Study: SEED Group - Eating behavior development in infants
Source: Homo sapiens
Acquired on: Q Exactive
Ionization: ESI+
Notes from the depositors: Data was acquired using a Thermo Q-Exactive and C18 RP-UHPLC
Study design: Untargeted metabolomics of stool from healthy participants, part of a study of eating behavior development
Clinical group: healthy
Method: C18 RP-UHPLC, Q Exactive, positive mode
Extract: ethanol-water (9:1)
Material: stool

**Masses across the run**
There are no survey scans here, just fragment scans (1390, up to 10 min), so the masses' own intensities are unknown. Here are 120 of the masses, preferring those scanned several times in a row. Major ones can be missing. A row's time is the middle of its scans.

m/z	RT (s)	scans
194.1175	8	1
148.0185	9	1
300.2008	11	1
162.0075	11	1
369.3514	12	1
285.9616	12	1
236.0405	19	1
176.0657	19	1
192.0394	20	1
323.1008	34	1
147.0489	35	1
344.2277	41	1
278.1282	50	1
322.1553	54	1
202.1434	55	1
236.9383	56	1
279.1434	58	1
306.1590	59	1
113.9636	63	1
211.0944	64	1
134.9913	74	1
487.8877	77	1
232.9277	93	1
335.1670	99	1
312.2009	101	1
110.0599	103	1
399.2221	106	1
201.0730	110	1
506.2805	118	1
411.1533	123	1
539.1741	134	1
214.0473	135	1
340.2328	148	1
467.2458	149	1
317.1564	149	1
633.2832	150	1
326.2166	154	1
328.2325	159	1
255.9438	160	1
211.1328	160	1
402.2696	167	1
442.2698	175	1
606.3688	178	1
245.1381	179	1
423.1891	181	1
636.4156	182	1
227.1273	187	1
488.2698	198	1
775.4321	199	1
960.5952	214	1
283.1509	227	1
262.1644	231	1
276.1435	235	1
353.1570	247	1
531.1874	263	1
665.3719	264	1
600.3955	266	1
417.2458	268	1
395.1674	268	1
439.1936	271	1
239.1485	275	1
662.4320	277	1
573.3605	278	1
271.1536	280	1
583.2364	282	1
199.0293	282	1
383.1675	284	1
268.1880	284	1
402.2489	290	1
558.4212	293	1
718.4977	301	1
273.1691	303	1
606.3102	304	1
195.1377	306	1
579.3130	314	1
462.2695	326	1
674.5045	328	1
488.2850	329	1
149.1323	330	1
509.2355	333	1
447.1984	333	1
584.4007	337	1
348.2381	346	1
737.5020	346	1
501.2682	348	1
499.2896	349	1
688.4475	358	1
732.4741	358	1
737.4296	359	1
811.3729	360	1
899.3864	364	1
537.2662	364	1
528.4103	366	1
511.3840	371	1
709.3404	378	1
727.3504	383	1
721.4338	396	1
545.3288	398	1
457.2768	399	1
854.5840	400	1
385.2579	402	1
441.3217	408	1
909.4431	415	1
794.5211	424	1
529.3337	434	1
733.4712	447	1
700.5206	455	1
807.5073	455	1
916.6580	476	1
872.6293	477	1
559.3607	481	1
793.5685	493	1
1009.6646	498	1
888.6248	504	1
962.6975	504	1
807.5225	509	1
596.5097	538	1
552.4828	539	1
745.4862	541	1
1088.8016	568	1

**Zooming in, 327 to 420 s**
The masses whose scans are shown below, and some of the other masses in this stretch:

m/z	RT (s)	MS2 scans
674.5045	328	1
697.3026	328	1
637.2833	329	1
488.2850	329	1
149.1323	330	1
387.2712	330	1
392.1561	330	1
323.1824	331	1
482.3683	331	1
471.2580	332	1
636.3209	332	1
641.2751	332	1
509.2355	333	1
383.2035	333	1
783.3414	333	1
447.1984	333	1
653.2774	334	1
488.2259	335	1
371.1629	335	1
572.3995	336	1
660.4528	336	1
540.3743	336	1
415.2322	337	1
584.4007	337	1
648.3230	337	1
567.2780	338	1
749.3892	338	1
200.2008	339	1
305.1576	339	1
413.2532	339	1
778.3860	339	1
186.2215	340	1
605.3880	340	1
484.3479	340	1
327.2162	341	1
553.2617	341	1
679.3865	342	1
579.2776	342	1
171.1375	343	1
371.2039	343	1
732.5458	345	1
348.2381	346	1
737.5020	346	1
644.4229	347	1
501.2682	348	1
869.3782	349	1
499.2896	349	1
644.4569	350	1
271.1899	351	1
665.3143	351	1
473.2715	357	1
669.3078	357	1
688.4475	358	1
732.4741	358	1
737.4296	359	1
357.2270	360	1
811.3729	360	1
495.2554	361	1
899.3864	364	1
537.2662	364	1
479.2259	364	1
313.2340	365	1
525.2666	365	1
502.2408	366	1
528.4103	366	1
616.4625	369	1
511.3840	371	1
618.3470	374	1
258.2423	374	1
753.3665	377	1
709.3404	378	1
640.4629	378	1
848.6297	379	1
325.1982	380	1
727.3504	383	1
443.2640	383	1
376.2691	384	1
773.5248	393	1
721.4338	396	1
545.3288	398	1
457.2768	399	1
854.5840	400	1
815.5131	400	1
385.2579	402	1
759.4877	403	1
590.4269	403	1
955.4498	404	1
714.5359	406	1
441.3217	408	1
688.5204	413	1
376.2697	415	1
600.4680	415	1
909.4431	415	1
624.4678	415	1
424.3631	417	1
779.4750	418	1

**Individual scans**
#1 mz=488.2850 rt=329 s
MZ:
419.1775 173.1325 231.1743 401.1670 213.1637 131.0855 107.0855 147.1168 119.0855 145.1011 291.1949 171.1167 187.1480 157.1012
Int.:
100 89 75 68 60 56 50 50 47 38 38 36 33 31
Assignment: Likely formula C24H38O9 ([M+NH4]+, ion C24H42NO9+). Estimated probability 0.89.
Assigned peaks: 107.0855 C8H11+ | 119.0855 C9H11+ | 131.0855 C10H11+ | 145.1011 C11H13+ | 147.1168 C11H15+ | 157.1012 C12H13+ | 171.1167 C13H15+ | 173.1325 C13H17+ | 187.1480 C14H19+ | 213.1637 C16H21+ | 231.1743 C16H23O+ | 291.1949 C18H27O3+

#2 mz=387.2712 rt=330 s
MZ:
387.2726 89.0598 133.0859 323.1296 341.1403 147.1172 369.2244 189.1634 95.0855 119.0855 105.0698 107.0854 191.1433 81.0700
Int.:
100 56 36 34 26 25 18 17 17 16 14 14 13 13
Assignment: Likely formula C19H40O6 ([M+Na]+, ion C19H40NaO6+). Estimated probability 0.81. Class: Organooxygen compounds. Another ion of the same compound would help confirm this.
Assigned peaks: 81.0700 C6H9+ | 89.0598 C4H9O2+ | 95.0855 C7H11+ | 105.0698 C8H9+ | 107.0854 C8H11+ | 119.0855 C9H11+ | 147.1172 C11H15+ | 189.1634 C14H21+ | 191.1433 C13H19O+ | 387.2726 precursor

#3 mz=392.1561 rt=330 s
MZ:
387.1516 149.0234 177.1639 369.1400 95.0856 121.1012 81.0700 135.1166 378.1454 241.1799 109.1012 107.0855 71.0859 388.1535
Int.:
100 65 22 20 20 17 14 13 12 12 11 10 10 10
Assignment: Small ions: 135.1166 C10H15+, 121.1012 C9H13+, 109.1012 C8H13+, 107.0855 C8H11+, 95.0856 C7H11+, 81.0700 C6H9+, 71.0859 C5H11+. Formula: undetermined. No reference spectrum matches.

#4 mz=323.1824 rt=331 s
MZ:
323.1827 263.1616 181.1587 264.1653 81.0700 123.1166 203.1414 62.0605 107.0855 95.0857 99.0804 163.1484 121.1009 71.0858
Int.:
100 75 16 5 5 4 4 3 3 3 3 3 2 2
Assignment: Likely formula C16H28O5 ([M+Na]+, ion C16H28NaO5+). Estimated probability 0.76.
Assigned peaks: 81.0700 C6H9+ | 123.1166 C9H15+ | 181.1587 C12H21O+ | 203.1414 C12H20NaO+ | 263.1616 C14H24NaO3+ loss of C2H4O2 | 323.1827 precursor

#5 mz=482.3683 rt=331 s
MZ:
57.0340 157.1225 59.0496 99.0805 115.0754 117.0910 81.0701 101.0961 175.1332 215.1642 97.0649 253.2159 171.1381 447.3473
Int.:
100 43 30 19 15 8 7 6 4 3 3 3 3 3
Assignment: Likely formula C24H48O8 ([M+NH4]+, ion C24H52NO8+). Estimated probability 0.88.
Structure candidates for C24H48O8 [M+NH4]+, most likely first: C=CCOCC(C)OCC(C)OCC(C)OCC(C)OCC(C)OCC(C)OCC(C)O (in silico): 10% | 1,5,9,13,17,21,25,29-octaoxacyclodotriacontane, C1COCCCOCCCOCCCOCCCOCCCOCCCOCCCOC1: 8% | not listed: 82%
Assigned peaks: 57.0340 C3H5O+ | 59.0496 C3H7O+ | 81.0701 C6H9+ | 99.0805 C6H11O+ | 101.0961 C6H13O+ | 115.0754 C6H11O2+ | 117.0910 C6H13O2+ | 157.1225 C9H17O2+

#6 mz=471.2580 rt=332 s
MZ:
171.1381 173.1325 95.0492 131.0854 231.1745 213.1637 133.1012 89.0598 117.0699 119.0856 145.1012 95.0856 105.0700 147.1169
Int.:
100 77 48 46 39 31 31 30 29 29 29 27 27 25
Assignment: Appears at about the same time as scan 1, and together they fit one molecule, C24H38O9, as [M+NH4]+ there and [M+H]+ here. So this ion is probably C24H39O9+.
Assigned peaks: 89.0598 C4H9O2+ | 95.0492 C6H7O+ | 95.0856 C7H11+ | 105.0700 C8H9+ | 117.0699 C9H9+ | 119.0856 C9H11+ | 131.0854 C10H11+ | 145.1012 C11H13+ | 147.1169 C11H15+ | 171.1381 C10H19O2+ | 173.1325 C13H17+ | 213.1637 C16H21+ | 231.1745 C16H23O+

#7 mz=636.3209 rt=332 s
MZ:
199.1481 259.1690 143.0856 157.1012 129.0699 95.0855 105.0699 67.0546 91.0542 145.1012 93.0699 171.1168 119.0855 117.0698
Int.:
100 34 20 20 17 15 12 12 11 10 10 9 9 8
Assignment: Small ions: 171.1168 C13H15+, 157.1012 C12H13+, 145.1012 C11H13+, 143.0856 C11H11+, 129.0699 C10H9+, 119.0855 C9H11+, 117.0698 C9H9+, 105.0699 C8H9+, 95.0855 C7H11+, 93.0699 C7H9+, 91.0542 C7H7+, 67.0546 C5H7+. Formula candidates: C29H50NO14+ 0.38. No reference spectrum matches.

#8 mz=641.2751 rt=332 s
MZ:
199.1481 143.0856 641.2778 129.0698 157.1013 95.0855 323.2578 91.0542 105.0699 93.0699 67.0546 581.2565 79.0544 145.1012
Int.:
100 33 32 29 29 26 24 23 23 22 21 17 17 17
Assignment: Small ions: 157.1013 C12H13+, 145.1012 C11H13+, 143.0856 C11H11+, 129.0698 C10H9+, 105.0699 C8H9+, 95.0855 C7H11+, 93.0699 C7H9+, 91.0542 C7H7+, 79.0544 C6H7+, 67.0546 C5H7+. Often a marker: 91.0542 (benzyl or tropylium); isomers are possible. Formula candidates: C38H41O9+ 0.46; C26H45N2O16+ 0.36. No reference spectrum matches.

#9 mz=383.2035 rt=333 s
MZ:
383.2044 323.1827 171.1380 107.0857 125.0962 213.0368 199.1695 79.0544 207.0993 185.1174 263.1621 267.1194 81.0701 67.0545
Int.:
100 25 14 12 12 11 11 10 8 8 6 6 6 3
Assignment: Likely formula C18H32O7 ([M+Na]+, ion C18H32NaO7+). Estimated probability 0.75.
Assigned peaks: 67.0545 C5H7+ | 79.0544 C6H7+ | 81.0701 C6H9+ | 107.0857 C8H11+ | 125.0962 C8H13O+ | 171.1380 C10H19O2+ | 185.1174 C10H17O3+ | 199.1695 C12H23O2+ | 207.0993 C10H16NaO3+ | 213.0368 C7H10NaO6+ | 263.1621 C14H24NaO3+ | 267.1194 C12H20NaO5+ | 323.1827 C16H28NaO5+ loss of C2H4O2 | 383.2044 precursor

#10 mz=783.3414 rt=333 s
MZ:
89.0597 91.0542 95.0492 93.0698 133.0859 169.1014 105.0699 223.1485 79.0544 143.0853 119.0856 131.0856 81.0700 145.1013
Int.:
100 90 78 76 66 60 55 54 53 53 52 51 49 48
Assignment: Small ions: 169.1014 C13H13+, 145.1013 C11H13+, 143.0853 C11H11+, 131.0856 C10H11+, 119.0856 C9H11+, 105.0699 C8H9+, 95.0492 C6H7O+, 93.0698 C7H9+, 91.0542 C7H7+, 89.0597 C4H9O2+, 81.0700 C6H9+, 79.0544 C6H7+. Often a marker: 91.0542 (benzyl or tropylium), 89.0597 (polyethylene glycol unit); isomers are possible. Formula: undetermined. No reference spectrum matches.

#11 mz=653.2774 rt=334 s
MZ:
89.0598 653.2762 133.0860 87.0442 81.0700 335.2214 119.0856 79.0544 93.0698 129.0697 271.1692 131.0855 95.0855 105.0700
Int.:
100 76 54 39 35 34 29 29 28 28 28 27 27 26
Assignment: Small ions: 131.0855 C10H11+, 129.0697 C10H9+, 119.0856 C9H11+, 105.0700 C8H9+, 95.0855 C7H11+, 93.0698 C7H9+, 89.0598 C4H9O2+, 87.0442 C4H7O2+, 81.0700 C6H9+, 79.0544 C6H7+. Often a marker: 89.0598 (polyethylene glycol unit); isomers are possible. Formula candidates: C25H50O17P+ 0.21; C30H46NaO14+ 0.13. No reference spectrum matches.

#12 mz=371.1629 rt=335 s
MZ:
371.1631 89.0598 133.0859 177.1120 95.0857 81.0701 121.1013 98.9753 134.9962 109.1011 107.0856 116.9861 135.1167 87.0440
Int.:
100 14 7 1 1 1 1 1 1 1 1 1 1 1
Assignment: Small ions: 135.1167 C10H15+, 121.1013 C9H13+, 109.1011 C8H13+, 107.0856 C8H11+, 95.0857 C7H11+, 89.0598 C4H9O2+, 87.0440 C4H7O2+, 81.0701 C6H9+. Often a marker: 89.0598 (polyethylene glycol unit); isomers are possible. Formula candidates: C17H27N2O5S+ 0.31. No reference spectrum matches.

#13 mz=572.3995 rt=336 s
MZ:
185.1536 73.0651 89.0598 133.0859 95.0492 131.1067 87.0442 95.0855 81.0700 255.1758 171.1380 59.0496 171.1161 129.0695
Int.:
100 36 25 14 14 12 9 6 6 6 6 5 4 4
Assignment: Tentatively CCCCCCCCC(=O)OCCOCCOCCOCCOCCOCCOCCOCCOCCO (C27H54O11, [M+NH4]+). Estimated probability 0.62. Class: Fatty Acyls.
Structure candidates for C27H54O11 [M+NH4]+, most likely first: CCCCCCCCC(=O)OCCOCCOCCOCCOCCOCCOCCOCCOCCO: 62% | not listed: 38%
Assigned peaks: 59.0496 C3H7O+ | 73.0651 C4H9O+ | 81.0700 C6H9+ | 87.0442 C4H7O2+ | 89.0598 C4H9O2+ | 95.0492 C6H7O+ | 95.0855 C7H11+ | 129.0695 C10H9+ | 131.1067 C7H15O2+ | 171.1161 C13H15+ | 171.1380 C10H19O2+ | 185.1536 C11H21O2+

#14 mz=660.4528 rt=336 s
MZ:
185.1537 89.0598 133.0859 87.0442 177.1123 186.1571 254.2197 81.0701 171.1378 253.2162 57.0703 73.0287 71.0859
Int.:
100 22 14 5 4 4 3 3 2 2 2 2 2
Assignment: [M+NH4]+ of C31H62O13, probably CCCCCCCCC(=O)OCCOCCOCCOCCOCCOCCOCCOCCOCCOCCOCCO. Estimated probability 0.72. Class: Fatty Acyls.
Structure candidates for C31H62O13 [M+NH4]+, most likely first: CCCCCCCCC(=O)OCCOCCOCCOCCOCCOCCOCCOCCOCCOCCOCCO: 72% | not listed: 28%
Assigned peaks: 87.0442 C4H7O2+ | 89.0598 C4H9O2+ (*CCOCCO) | 177.1123 C8H17O4+ (*CCOCCOCCOCCO) | 185.1537 C11H21O2+ (*CCOC(=O)CCCCCCCC)

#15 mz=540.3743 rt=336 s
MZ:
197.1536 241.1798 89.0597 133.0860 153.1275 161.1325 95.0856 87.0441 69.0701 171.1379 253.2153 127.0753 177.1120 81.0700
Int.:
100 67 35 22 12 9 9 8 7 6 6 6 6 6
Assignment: Likely formula C26H50O10 ([M+NH4]+, ion C26H54NO10+). Estimated probability 0.80.
Assigned peaks: 69.0701 C5H9+ | 81.0700 C6H9+ | 87.0441 C4H7O2+ | 89.0597 C4H9O2+ | 95.0856 C7H11+ | 127.0753 C7H11O2+ | 153.1275 C10H17O+ | 161.1325 C12H17+ | 171.1379 C10H19O2+ | 177.1120 C8H17O4+ | 197.1536 C12H21O2+ | 241.1798 C14H25O3+ | 253.2153 C16H29O2+

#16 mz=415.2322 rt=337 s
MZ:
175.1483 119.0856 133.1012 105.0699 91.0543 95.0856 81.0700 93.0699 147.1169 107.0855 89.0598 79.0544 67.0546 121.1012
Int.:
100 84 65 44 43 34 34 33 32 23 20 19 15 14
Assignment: Likely formula C21H34O8 ([M+H]+, ion C21H35O8+). Estimated probability 0.87.
Structure candidates for C21H34O8 [M+H]+, most likely first: CC(=O)OC(C)C=CC1=C(C)CC(OC2OC(CO)C(O)C(O)C2O)CC1(C)C (in silico): 11% | not listed: 89%
Assigned peaks: 67.0546 C5H7+ | 79.0544 C6H7+ | 81.0700 C6H9+ | 89.0598 C4H9O2+ | 91.0543 C7H7+ | 93.0699 C7H9+ | 95.0856 C7H11+ | 105.0699 C8H9+ | 107.0855 C8H11+ | 119.0856 C9H11+ | 121.1012 C9H13+ | 147.1169 C11H15+ | 175.1483 C13H19+

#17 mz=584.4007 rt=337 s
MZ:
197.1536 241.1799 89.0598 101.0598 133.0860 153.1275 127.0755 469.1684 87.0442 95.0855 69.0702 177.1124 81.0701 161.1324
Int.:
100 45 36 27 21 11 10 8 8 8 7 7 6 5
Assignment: Likely formula C28H54O11 ([M+NH4]+, ion C28H58NO11+). Estimated probability 0.71.
Structure candidates for C28H54O11 [M+NH4]+, most likely first: C=CCCCCCCCC(=O)OCCOCCOCCOCCOCCOCCOCCOCCOCCO (in silico): 15% | not listed: 85%
Assigned peaks: 69.0702 C5H9+ | 81.0701 C6H9+ | 87.0442 C4H7O2+ | 89.0598 C4H9O2+ | 95.0855 C7H11+ | 101.0598 C5H9O2+ | 127.0755 C7H11O2+ | 153.1275 C10H17O+ | 161.1324 C12H17+ | 177.1124 C8H17O4+ | 197.1536 C12H21O2+ | 241.1799 C14H25O3+

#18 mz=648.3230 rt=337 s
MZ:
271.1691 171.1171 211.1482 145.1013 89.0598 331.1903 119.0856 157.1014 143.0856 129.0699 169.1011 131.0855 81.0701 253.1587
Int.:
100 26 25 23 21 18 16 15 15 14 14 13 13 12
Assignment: Ion formula probably C30H50NO14+. Estimated probability 0.59.
Assigned peaks: 81.0701 C6H9+ | 89.0598 C4H9O2+ | 119.0856 C9H11+ | 129.0699 C10H9+ | 131.0855 C10H11+ | 143.0856 C11H11+ | 145.1013 C11H13+ | 157.1014 C12H13+ | 169.1011 C13H13+ | 171.1171 C13H15+ | 211.1482 C16H19+ | 253.1587 C18H21O+ | 271.1691 C18H23O2+ | 331.1903 C20H27O4+

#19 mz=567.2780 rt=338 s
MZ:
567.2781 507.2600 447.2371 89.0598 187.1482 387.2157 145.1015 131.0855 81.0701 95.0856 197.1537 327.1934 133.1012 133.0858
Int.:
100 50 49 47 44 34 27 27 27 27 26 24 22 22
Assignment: Likely formula C27H44O11 ([M+Na]+, ion C27H44NaO11+). Another ion of the same compound would help confirm this. Estimated probability 0.88.
Assigned peaks: 81.0701 C6H9+ | 89.0598 C4H9O2+ | 95.0856 C7H11+ | 131.0855 C10H11+ | 145.1015 C11H13+ | 187.1482 C14H19+ | 197.1537 C12H21O2+ | 327.1934 C19H28NaO3+ | 387.2157 C21H32NaO5+ | 507.2600 C27H39O9+ | 567.2781 precursor

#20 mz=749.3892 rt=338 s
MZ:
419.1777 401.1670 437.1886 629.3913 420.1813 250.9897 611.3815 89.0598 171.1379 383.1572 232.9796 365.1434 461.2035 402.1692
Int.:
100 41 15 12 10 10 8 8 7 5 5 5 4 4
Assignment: Small ions: 171.1379 C10H19O2+, 89.0598 C4H9O2+. Formula candidates: C35H61N2O13S+ 0.13. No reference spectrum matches.

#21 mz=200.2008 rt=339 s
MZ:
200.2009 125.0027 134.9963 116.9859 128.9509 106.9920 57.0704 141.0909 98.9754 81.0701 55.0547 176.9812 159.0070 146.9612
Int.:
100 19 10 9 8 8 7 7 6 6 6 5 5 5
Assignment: Likely formula C12H25NO ([M+H]+, ion C12H26NO+).

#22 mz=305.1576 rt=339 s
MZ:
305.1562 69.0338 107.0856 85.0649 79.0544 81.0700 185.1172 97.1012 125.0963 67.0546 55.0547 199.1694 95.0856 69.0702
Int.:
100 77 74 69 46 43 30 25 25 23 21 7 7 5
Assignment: [M+Na]+ of C12H26O7, probably Hexaethylene glycol, OCCOCCOCCOCCOCCOCCO. Estimated probability 0.84. Class: Organooxygen compounds. Another ion of the same compound would help confirm this.
Assigned peaks: 55.0547 C4H7+ | 67.0546 C5H7+ | 69.0338 C4H5O+ | 69.0702 C5H9+ | 79.0544 C6H7+ | 81.0700 C6H9+ | 85.0649 C5H9O+ | 95.0856 C7H11+ | 97.1012 C7H13+ | 107.0856 C8H11+ | 125.0963 C8H13O+ | 185.1172 C10H17O3+ | 305.1562 precursor

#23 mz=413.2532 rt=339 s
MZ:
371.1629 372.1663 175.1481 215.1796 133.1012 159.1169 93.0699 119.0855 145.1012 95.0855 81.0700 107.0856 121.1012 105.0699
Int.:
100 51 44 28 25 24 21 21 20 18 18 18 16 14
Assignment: Likely formula C22H36O7 ([M+H]+, ion C22H37O7+). This scan alone may not settle the call. Estimated probability 0.80.
Assigned peaks: 81.0700 C6H9+ | 93.0699 C7H9+ | 95.0855 C7H11+ | 105.0699 C8H9+ | 107.0856 C8H11+ | 119.0855 C9H11+ | 121.1012 C9H13+ | 145.1012 C11H13+ | 159.1169 C12H15+ | 175.1481 C13H19+ | 215.1796 C16H23+

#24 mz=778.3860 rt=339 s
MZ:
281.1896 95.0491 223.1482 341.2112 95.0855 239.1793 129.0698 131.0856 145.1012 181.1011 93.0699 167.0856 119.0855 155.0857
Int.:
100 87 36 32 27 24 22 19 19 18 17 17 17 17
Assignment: Ion formula probably C36H60NO17+. Estimated probability 0.56.
Assigned peaks: 93.0699 C7H9+ | 95.0491 C6H7O+ | 95.0855 C7H11+ | 119.0855 C9H11+ | 129.0698 C10H9+ | 131.0856 C10H11+ | 145.1012 C11H13+ | 155.0857 C12H11+ | 167.0856 C13H11+ | 181.1011 C14H13+ | 223.1482 C17H19+ | 239.1793 C18H23+ | 281.1896 C20H25O+ | 341.2112 C22H29O3+

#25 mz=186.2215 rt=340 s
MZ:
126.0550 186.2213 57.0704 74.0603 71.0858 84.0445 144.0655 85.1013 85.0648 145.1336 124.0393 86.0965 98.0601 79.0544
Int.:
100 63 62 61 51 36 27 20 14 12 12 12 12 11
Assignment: Composition C12H28N+; not identified further.

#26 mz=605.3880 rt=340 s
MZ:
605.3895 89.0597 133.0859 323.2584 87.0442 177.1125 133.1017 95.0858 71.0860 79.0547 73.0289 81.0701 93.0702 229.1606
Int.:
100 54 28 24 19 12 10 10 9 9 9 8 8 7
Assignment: Small ions: 95.0858 C7H11+, 93.0702 C7H9+, 89.0597 C4H9O2+, 87.0442 C4H7O2+, 81.0701 C6H9+, 79.0547 C6H7+, 73.0289 C3H5O2+, 71.0860 C5H11+. Often a marker: 89.0597 (polyethylene glycol unit); isomers are possible. Formula candidates: C31H57O11+ 0.43. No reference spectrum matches.

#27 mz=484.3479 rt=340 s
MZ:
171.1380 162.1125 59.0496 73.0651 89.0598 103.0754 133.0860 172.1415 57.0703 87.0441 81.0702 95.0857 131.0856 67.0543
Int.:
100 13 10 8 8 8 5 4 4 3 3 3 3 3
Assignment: Likely formula C23H46O9 ([M+NH4]+, ion C23H50NO9+). Estimated probability 0.96.
Structure candidates for C23H46O9 [M+NH4]+, most likely first: CCCCCCCC(=O)OCCOCCOCCOCCOCCOCCOCCOC: 48% | CCCCC(CC)C(=O)OCCOCCOCCOCCOCCOCCOCCOC: 4% | not listed: 48%
Assigned peaks: 59.0496 C3H7O+ | 73.0651 C4H9O+ | 89.0598 C4H9O2+ | 103.0754 C5H11O2+ | 162.1125 C7H16NO3+ | 171.1380 C10H19O2+

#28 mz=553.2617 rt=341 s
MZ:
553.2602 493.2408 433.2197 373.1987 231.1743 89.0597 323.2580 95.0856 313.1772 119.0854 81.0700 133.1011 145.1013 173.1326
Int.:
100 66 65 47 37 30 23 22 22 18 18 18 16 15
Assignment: Likely formula C26H42O11 ([M+Na]+, ion C26H42NaO11+). Estimated probability 0.90.
Assigned peaks: 81.0700 C6H9+ | 89.0597 C4H9O2+ | 95.0856 C7H11+ | 119.0854 C9H11+ | 145.1013 C11H13+ | 173.1326 C13H17+ | 231.1743 C16H23O+ | 313.1772 C18H26NaO3+ | 323.2580 C20H35O3+ | 373.1987 C20H30NaO5+ | 433.2197 C22H34NaO7+ | 493.2408 C24H38NaO9+ loss of C2H4O2 | 553.2602 precursor

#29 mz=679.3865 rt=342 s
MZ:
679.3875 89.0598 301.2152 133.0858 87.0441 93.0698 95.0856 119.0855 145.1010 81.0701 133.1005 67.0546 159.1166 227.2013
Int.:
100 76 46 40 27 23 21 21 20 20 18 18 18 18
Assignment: Small ions: 159.1166 C12H15+, 145.1010 C11H13+, 119.0855 C9H11+, 95.0856 C7H11+, 93.0698 C7H9+, 89.0598 C4H9O2+, 87.0441 C4H7O2+, 81.0701 C6H9+, 67.0546 C5H7+. Often a marker: 89.0598 (polyethylene glycol unit); isomers are possible. Formula candidates: C40H55O9+ 0.12. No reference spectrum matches.

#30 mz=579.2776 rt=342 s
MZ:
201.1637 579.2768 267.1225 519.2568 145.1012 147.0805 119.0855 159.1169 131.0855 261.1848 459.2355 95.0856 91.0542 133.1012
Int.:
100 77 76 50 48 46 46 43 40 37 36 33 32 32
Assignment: Ion formula probably C28H44NaO11+. Estimated probability 0.59.
Assigned peaks: 91.0542 C7H7+ | 95.0856 C7H11+ | 119.0855 C9H11+ | 131.0855 C10H11+ | 145.1012 C11H13+ | 147.0805 C10H11O+ | 159.1169 C12H15+ | 201.1637 C15H21+ | 261.1848 C17H25O2+ | 267.1225 C14H19O5+ | 459.2355 C24H36NaO7+ | 519.2568 C26H40NaO9+ loss of C2H4O2 | 579.2768 precursor

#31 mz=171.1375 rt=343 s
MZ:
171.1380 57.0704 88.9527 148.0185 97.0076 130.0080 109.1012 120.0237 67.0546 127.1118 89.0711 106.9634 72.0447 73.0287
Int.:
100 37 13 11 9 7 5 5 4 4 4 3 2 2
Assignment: [M+H-H2O]+ of C10H20O3; a weak lead is 2-hydroxyethyl octanoate, CCCCCCCC(=O)OCCO or something close to it. Estimated probability 0.51.
Structure candidates for C10H20O3 [M+H-H2O]+, most likely first: 2-hydroxyethyl octanoate, CCCCCCCC(=O)OCCO: 28% | not listed: 72%
Assigned peaks: 57.0704 C4H9+ | 67.0546 C5H7+ | 73.0287 C3H5O2+ loss of C7H14 | 109.1012 C8H13+ loss of C2H6O2 | 127.1118 C8H15O+ loss of C2H4O | 171.1380 precursor

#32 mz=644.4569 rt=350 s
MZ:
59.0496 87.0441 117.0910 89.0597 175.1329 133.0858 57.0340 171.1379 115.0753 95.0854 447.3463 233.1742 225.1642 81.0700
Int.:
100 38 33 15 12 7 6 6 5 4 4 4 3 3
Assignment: Likely formula C31H62O12 ([M+NH4]+, ion C31H66NO12+). Estimated probability 0.93.
Assigned peaks: 57.0340 C3H5O+ | 59.0496 C3H7O+ | 87.0441 C4H7O2+ | 89.0597 C4H9O2+ | 95.0854 C7H11+ | 115.0753 C6H11O2+ | 117.0910 C6H13O2+ | 171.1379 C10H19O2+ | 175.1329 C9H19O3+

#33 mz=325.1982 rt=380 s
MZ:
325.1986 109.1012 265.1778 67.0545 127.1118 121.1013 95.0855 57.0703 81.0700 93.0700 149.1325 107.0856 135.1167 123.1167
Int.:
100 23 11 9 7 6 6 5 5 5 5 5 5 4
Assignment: Likely formula C16H30O5 ([M+Na]+, ion C16H30NaO5+). Estimated probability 0.98.
Assigned peaks: 57.0703 C4H9+ | 67.0545 C5H7+ | 81.0700 C6H9+ | 93.0700 C7H9+ | 95.0855 C7H11+ | 107.0856 C8H11+ | 109.1012 C8H13+ | 121.1013 C9H13+ | 123.1167 C9H15+ | 127.1118 C8H15O+ | 135.1167 C10H15+ | 149.1325 C11H17+ | 265.1778 C14H26NaO3+ loss of C2H4O2 | 325.1986 precursor

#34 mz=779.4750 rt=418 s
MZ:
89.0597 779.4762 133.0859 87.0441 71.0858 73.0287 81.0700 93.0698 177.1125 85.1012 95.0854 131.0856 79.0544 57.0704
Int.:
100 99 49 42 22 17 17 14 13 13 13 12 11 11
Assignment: Likely formula C37H72O15 ([M+Na]+, ion C37H72NaO15+). Estimated probability 0.90. Class: Carboxylic acids and derivatives. Another ion of the same compound would help confirm this.
Assigned peaks: 57.0704 C4H9+ | 71.0858 C5H11+ | 73.0287 C3H5O2+ | 79.0544 C6H7+ | 81.0700 C6H9+ | 85.1012 C6H13+ | 87.0441 C4H7O2+ | 89.0597 C4H9O2+ | 93.0698 C7H9+ | 95.0854 C7H11+ | 131.0856 C10H11+ | 177.1125 C8H17O4+ | 779.4762 precursor

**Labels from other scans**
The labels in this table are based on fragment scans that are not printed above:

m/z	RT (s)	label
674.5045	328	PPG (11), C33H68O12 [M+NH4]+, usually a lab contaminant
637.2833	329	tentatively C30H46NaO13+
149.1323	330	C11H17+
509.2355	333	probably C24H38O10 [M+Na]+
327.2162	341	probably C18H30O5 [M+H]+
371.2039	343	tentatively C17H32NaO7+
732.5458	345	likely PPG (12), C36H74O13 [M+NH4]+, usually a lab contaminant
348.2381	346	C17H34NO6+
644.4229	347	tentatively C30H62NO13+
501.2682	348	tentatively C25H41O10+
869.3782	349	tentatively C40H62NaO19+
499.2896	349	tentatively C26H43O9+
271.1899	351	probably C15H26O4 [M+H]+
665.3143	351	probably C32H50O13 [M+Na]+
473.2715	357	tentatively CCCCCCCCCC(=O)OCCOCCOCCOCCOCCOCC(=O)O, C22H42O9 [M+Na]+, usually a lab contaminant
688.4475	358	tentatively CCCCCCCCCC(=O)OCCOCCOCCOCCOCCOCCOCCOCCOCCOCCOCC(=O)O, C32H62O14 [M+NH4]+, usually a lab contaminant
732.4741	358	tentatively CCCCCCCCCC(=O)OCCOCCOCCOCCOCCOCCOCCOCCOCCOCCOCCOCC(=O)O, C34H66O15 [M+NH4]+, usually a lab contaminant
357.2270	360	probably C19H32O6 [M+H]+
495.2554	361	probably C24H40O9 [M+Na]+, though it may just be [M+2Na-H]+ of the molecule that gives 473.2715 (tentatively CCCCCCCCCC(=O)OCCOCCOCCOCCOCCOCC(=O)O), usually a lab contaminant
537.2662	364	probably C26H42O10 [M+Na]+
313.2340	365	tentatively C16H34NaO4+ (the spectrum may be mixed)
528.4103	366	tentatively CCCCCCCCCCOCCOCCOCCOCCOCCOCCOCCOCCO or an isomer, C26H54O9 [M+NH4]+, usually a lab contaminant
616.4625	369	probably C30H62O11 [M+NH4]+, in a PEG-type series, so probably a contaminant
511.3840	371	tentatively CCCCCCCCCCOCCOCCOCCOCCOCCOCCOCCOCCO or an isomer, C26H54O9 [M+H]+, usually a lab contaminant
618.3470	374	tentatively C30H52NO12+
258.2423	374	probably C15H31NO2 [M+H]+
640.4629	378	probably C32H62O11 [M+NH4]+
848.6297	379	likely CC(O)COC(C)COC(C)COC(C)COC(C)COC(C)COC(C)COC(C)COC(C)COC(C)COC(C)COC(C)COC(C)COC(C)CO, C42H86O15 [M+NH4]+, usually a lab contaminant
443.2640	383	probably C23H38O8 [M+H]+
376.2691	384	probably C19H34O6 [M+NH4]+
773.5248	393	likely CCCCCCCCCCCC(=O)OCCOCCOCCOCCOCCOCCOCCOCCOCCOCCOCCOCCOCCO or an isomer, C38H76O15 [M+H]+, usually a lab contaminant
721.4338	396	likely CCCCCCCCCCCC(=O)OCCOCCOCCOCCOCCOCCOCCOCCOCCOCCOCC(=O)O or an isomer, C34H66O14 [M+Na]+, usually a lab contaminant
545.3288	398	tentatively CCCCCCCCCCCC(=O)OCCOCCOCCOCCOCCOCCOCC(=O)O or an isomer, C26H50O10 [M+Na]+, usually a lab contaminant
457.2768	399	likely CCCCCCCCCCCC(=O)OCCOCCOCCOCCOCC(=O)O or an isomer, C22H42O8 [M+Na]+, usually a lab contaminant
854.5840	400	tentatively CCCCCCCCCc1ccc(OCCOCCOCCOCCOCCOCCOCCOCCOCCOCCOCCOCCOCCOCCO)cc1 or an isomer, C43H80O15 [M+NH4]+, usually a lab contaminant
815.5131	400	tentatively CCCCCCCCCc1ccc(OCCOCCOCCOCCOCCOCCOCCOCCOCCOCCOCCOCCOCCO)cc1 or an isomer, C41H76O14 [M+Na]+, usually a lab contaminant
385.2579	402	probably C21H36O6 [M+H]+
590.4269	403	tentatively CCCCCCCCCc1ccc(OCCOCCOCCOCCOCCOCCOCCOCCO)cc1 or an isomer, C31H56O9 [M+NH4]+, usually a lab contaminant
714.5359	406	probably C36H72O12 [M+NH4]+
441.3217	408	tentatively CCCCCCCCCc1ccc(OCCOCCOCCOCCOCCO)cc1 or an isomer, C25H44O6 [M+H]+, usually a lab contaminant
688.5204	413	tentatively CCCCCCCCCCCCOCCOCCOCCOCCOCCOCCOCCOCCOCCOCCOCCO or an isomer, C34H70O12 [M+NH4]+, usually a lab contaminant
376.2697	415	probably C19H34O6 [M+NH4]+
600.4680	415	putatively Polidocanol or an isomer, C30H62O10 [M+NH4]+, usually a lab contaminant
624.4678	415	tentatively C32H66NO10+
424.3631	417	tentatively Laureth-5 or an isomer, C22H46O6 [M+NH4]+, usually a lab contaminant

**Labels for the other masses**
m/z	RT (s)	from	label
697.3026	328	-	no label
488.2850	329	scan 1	probably C24H38O9 [M+NH4]+
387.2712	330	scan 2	probably C19H40O6 [M+Na]+
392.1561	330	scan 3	no label
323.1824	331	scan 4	probably C16H28O5 [M+Na]+
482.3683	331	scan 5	probably C24H48O8 [M+NH4]+
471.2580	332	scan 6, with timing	probably [M+H]+ of the molecule that gives 488.2850 (C24H38O9)
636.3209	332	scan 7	no label
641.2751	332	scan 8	no label
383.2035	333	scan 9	probably C18H32O7 [M+Na]+
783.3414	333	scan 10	no label
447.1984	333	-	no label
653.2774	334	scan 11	no label
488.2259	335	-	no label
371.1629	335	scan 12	no label
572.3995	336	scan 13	tentatively CCCCCCCCC(=O)OCCOCCOCCOCCOCCOCCOCCOCCOCCO, C27H54O11 [M+NH4]+, usually a lab contaminant
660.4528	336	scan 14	likely CCCCCCCCC(=O)OCCOCCOCCOCCOCCOCCOCCOCCOCCOCCOCCO, C31H62O13 [M+NH4]+, usually a lab contaminant
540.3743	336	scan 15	probably C26H50O10 [M+NH4]+
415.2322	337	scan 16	probably C21H34O8 [M+H]+
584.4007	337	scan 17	probably C28H54O11 [M+NH4]+
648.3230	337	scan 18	tentatively C30H50NO14+
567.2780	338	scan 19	probably C27H44O11 [M+Na]+
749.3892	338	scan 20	no label
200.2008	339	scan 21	probably C12H25NO [M+H]+
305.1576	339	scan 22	likely Hexaethylene glycol, C12H26O7 [M+Na]+, usually a lab contaminant
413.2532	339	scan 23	probably C22H36O7 [M+H]+
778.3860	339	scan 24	tentatively C36H60NO17+
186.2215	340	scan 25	probably C12H28N+
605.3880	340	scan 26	no label
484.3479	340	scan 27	probably C23H46O9 [M+NH4]+
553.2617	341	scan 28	probably C26H42O11 [M+Na]+
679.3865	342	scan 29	no label
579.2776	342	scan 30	tentatively C28H44NaO11+
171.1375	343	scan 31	tentatively 2-hydroxyethyl octanoate or an isomer, C10H20O3 [M+H-H2O]+
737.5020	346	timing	probably [M+Na]+ of the molecule that gives 732.5458 (likely PPG (12)), usually a lab contaminant
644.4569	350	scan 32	probably C31H62O12 [M+NH4]+
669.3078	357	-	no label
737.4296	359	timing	probably [M+Na]+ of the molecule that gives 732.4741 (C34H66O15), usually a lab contaminant
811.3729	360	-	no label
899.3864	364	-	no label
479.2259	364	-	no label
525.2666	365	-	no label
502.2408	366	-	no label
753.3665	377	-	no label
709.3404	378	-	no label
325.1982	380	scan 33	probably C16H30O5 [M+Na]+
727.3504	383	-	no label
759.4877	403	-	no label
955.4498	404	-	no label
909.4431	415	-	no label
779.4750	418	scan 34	probably C37H72O15 [M+Na]+

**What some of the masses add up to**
- At 329 s, 2 masses probably come from one molecule, C24H38O9: 488.2850 [M+NH4]+ and 471.2580 [M+H]+.
- At 345 s, 2 masses probably come from one molecule, likely PPG (12) (C36H74O13), usually a lab contaminant: 732.5458 [M+NH4]+ and 737.5020 [M+Na]+.
- At 358 s, 2 masses probably come from one molecule, tentatively CCCCCCCCCC(=O)OCCOCCOCCOCCOCCOCCOCCOCCOCCOCCOCCOCC(=O)O (C34H66O15), usually a lab contaminant: 732.4741 [M+NH4]+ and 737.4296 [M+Na]+.